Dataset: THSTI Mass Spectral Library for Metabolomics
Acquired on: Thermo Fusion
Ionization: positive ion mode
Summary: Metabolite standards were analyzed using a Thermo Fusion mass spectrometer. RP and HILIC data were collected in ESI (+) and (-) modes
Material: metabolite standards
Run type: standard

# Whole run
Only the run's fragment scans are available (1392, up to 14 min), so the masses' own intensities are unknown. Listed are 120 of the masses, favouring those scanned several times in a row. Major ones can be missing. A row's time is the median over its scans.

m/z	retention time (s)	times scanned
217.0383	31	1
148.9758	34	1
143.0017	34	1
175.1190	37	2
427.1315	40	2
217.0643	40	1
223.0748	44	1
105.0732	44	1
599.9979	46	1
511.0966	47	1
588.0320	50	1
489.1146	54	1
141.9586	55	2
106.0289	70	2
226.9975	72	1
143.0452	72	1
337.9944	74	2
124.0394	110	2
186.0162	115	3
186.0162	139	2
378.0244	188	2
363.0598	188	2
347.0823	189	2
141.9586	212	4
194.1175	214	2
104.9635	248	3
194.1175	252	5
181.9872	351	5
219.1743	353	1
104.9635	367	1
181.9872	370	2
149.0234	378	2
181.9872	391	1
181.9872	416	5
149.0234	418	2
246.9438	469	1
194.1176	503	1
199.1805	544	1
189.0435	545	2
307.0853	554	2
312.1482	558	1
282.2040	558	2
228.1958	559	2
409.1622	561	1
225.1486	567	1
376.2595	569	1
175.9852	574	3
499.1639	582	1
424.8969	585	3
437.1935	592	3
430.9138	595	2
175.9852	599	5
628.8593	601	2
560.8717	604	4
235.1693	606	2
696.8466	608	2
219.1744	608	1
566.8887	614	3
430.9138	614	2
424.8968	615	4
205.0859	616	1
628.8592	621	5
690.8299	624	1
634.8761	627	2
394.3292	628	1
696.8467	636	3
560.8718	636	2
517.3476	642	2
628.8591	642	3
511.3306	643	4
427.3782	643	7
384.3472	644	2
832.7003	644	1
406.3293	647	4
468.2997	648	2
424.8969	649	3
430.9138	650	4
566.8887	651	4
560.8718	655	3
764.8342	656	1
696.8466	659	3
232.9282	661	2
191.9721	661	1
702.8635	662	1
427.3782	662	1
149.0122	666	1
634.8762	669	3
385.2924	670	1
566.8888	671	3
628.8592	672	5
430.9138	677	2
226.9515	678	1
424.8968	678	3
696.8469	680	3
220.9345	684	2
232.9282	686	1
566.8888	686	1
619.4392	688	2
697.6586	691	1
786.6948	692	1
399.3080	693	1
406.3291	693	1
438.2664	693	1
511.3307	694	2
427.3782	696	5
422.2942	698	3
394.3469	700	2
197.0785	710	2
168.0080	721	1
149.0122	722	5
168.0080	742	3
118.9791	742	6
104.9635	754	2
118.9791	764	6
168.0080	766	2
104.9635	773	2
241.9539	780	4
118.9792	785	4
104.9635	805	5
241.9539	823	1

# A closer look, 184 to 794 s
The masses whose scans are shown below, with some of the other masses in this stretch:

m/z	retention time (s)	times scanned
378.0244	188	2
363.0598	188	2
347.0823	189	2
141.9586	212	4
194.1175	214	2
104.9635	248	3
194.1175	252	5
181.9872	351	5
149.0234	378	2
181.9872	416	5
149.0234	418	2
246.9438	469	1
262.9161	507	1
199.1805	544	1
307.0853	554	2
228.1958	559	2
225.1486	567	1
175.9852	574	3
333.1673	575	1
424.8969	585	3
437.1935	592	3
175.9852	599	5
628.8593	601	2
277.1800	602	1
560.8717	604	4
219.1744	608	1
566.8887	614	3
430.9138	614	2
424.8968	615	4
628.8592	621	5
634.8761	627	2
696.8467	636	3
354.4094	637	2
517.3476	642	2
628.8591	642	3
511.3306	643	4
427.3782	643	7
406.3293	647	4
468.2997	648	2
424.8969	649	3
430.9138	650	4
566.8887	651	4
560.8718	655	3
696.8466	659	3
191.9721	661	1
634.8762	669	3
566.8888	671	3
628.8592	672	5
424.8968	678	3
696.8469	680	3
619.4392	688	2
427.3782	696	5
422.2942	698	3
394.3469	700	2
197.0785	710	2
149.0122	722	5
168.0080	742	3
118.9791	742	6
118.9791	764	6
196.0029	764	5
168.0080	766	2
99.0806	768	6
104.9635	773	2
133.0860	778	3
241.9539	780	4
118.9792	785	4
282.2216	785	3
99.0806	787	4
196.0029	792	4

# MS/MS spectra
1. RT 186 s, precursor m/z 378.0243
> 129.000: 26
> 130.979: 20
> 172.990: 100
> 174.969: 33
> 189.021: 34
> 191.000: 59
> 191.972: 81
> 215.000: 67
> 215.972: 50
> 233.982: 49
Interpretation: Probably not a sample metabolite as such: iron adduct ion, FeC12H18O10+. (p = 0.90)

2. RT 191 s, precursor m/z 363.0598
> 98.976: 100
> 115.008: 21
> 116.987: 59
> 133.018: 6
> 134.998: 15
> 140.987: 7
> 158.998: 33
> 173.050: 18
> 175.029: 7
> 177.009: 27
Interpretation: Probably not a sample metabolite as such: calcium adduct ion, CaC12H19O10+. (p = 0.77)

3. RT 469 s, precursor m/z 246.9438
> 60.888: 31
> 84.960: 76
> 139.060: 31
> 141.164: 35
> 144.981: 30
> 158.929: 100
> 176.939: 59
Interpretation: Likely inorganic or metal-containing ion. (p = 0.80)

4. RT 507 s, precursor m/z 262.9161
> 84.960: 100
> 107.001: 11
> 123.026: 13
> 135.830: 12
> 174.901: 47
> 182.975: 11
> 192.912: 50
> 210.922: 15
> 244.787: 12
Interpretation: Likely inorganic or metal-containing ion. (p = 0.80)

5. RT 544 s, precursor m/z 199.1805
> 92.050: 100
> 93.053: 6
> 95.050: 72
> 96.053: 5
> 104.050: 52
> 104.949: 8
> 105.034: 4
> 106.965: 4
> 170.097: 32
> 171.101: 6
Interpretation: Unassigned.

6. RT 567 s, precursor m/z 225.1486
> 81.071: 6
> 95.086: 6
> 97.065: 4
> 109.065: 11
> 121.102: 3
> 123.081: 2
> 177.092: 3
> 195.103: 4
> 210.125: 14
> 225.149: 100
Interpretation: Ion C13H21O3+, likely [M+H]+ of C13H20O3; structure open. (p = 0.98). Likely class: Pyrans.
Annotated peaks: 81.071 C6H9+ loss of C7H12O3; 95.086 C7H11+ loss of C6H10O3; 97.065 C6H9O+ loss of C7H12O2; 109.065 C7H9O+ loss of C6H12O2; 121.102 C9H13+ loss of C4H8O3; 123.081 C8H11O+ loss of C5H10O2; 195.103 C11H15O3+ loss of C2H6; 210.125 C12H18O3+•; 225.149 C13H21O3+ (precursor)

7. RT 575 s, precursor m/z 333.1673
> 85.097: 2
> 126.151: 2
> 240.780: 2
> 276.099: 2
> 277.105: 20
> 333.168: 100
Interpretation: Ion formula C17H26NaO5+; adduct and structure open. (p = 0.93).
Annotated peaks: 277.105 C13H18NaO5+ loss of C4H8; 333.168 C17H26NaO5+ (precursor)

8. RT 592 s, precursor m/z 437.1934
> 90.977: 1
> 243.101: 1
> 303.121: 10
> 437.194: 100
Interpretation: Ion formula C24H30NaO6+; adduct and structure open. (p = 0.98).
Annotated peaks: 303.121 C15H20NaO5+ loss of C9H10O; 437.194 C24H30NaO6+ (precursor)
Structure candidates for C24H30O6 [M+Na]+, most likely first: Dimethyldibenzylidene sorbitol, Cc1ccc(C2OC3COC(c4ccc(C)c(C)c4)OC3C(C(O)CO)O2)cc1C (10%); CCc1ccc(C2OC3COC(c4ccc(CC)cc4)OC3C(C(O)CO)O2)cc1 (4%); other (86%)

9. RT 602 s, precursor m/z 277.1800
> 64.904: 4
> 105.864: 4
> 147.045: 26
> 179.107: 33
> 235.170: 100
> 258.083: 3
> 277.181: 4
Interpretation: Ion formula C17H25O3+; adduct and structure open. (p = 0.93).
Annotated peaks: 179.107 C11H15O2+ loss of C6H10O; 235.170 C15H23O2+ loss of C2H2O; 277.181 C17H25O3+ (precursor)

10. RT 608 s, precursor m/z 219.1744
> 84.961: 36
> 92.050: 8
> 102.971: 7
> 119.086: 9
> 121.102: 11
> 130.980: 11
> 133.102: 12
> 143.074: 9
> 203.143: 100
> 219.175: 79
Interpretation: Ion formula C15H23O+; adduct and structure open. (p = 0.97).
Annotated peaks: 119.086 C9H11+ loss of C6H12O; 121.102 C9H13+ loss of C6H10O; 133.102 C10H13+ loss of C5H10O; 203.143 C14H19O+ loss of CH4; 219.175 C15H23O+ (precursor)
Structure candidates for C15H22O [M+H]+, most likely first: 2-[1-methyl-2,4-bis(prop-1-en-2-yl)cyclohexyl]ethenone, C=C(C)C1CCC(C)(C=C=O)C(C(=C)C)C1 (8%); CC=CC1CC=C2C(CCC(C)C2C=O)C1 (4%); other (88%)

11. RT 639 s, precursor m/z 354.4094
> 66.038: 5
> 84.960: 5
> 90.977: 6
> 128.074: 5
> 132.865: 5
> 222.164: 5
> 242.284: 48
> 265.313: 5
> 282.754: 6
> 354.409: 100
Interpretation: Ion formula C24H52N+; adduct and structure open. (p = 0.97). Likely class: Organonitrogen compounds.
Annotated peaks: 242.284 C16H36N+ loss of C8H16; 354.409 C24H52N+ (precursor)

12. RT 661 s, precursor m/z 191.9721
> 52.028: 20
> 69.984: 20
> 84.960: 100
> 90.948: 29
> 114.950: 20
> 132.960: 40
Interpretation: Likely inorganic or metal-containing ion. (p = 0.80)

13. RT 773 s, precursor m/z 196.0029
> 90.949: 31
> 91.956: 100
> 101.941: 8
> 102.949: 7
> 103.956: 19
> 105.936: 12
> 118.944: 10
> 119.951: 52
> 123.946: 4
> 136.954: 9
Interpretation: Likely inorganic or metal-containing ion. (p = 0.80)

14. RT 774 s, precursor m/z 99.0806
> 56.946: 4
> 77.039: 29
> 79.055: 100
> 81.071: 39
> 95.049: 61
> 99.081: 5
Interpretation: Ion C6H11O+, likely [M+H]+ of C6H10O; structure open.

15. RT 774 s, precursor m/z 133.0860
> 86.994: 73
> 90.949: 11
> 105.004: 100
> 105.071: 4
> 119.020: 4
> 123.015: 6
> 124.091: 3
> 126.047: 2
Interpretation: Best ion formula, uncertain: C6H13O3+. Some main peaks are unassigned, so the spectrum may be mixed.

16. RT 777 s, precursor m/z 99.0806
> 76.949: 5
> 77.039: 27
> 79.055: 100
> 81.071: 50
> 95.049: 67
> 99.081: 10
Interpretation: Ion C6H11O+, likely [M+H]+ of C6H10O; structure open.

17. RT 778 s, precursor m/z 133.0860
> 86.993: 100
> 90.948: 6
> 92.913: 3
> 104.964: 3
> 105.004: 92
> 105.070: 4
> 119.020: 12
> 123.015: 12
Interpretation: Best ion formula, uncertain: C6H13O3+. Some main peaks are unassigned, so the spectrum may be mixed.

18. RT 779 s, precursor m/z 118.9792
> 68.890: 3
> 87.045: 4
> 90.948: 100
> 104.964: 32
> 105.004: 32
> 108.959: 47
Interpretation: Likely inorganic or metal-containing ion. (p = 0.80)

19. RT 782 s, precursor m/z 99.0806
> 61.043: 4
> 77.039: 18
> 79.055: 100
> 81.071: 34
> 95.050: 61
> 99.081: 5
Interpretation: Ion C6H11O+, likely [M+H]+ of C6H10O; structure open.

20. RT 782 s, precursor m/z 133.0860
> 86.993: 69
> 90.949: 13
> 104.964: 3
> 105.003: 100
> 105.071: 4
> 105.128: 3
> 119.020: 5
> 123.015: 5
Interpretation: Best ion formula, uncertain: C6H13O3+. Some main peaks are unassigned, so the spectrum may be mixed.

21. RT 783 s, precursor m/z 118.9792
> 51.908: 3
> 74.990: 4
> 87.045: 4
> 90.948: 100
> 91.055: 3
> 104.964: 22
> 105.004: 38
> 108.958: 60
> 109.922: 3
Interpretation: Likely inorganic or metal-containing ion. (p = 0.80)

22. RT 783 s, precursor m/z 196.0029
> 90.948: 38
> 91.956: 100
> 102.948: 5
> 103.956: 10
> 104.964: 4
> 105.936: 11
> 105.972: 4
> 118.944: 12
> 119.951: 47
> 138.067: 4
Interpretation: Likely inorganic or metal-containing ion. (p = 0.80)

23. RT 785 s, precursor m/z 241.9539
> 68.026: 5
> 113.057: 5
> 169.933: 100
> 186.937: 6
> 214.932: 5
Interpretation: Best ion formula, uncertain: C7H7Cl3NO2+. This scan alone may not settle the call. (p = 0.75).
Annotated peaks: 169.933 C4H3Cl3N+ loss of C3H4O2

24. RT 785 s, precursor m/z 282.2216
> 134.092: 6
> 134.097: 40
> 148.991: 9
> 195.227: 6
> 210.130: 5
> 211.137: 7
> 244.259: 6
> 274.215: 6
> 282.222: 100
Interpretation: Ion formula C20H28N+; adduct and structure open. This scan alone may not settle the call.

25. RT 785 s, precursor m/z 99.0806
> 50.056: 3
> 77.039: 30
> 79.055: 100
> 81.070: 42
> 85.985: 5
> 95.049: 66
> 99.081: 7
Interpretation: Ion C6H11O+, likely [M+H]+ of C6H10O; structure open.

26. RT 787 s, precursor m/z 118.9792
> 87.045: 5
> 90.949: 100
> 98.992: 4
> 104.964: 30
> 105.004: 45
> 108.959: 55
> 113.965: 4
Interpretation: Likely inorganic or metal-containing ion. (p = 0.80)

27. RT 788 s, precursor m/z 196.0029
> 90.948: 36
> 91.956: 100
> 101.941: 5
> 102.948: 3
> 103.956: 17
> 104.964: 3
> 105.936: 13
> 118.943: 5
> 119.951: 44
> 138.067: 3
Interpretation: Likely inorganic or metal-containing ion. (p = 0.80)

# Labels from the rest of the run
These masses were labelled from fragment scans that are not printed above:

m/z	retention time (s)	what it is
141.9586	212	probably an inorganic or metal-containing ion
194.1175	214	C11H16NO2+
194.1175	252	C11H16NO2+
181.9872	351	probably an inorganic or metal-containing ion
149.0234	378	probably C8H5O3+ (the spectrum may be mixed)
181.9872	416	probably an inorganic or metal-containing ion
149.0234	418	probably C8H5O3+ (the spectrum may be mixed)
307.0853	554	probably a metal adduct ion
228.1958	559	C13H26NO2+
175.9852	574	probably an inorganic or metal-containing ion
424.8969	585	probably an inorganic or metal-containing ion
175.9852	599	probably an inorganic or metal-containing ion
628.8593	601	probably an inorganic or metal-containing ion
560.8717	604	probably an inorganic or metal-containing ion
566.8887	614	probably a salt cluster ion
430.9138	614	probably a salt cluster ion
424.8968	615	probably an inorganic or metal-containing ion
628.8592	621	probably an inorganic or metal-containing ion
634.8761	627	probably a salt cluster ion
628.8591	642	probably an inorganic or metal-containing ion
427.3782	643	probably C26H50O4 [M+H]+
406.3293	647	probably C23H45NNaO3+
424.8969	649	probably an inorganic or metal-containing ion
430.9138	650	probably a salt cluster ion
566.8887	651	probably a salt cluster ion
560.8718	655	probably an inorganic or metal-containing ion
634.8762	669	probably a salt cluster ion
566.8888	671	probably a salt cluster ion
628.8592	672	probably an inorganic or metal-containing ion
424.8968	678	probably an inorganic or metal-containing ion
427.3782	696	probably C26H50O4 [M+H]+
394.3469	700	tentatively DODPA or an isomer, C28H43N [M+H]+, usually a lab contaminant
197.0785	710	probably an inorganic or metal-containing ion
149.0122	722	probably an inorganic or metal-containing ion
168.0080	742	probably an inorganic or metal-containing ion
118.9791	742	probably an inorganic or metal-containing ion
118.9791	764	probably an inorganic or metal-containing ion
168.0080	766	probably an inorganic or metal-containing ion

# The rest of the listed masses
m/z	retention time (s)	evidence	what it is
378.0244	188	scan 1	probably an iron adduct ion
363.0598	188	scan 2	probably a calcium adduct ion
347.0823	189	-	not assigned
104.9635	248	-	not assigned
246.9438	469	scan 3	probably an inorganic or metal-containing ion
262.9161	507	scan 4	probably an inorganic or metal-containing ion
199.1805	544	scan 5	not assigned
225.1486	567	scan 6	probably C13H20O3 [M+H]+
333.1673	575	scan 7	C17H26NaO5+
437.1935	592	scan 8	C24H30NaO6+
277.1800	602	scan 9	C17H25O3+
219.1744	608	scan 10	C15H23O+
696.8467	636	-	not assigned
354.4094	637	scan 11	C24H52N+
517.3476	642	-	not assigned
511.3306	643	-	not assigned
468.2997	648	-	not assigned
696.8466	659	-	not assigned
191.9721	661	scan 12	probably an inorganic or metal-containing ion
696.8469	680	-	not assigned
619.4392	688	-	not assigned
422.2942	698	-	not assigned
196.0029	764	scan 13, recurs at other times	probably an inorganic or metal-containing ion (perhaps background, or a peak's tail)
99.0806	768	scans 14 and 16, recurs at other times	probably C6H10O [M+H]+ (perhaps background, or a peak's tail)
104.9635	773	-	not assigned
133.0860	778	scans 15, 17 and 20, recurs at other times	tentatively C6H13O3+ (the spectrum may be mixed) (perhaps background, or a peak's tail)
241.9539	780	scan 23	tentatively C7H7Cl3NO2+
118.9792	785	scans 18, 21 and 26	probably an inorganic or metal-containing ion
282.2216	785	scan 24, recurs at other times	probably C20H28N+ (perhaps background, or a peak's tail)
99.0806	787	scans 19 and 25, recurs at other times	probably C6H10O [M+H]+ (perhaps background, or a peak's tail)
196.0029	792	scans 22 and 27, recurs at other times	probably an inorganic or metal-containing ion (perhaps background, or a peak's tail)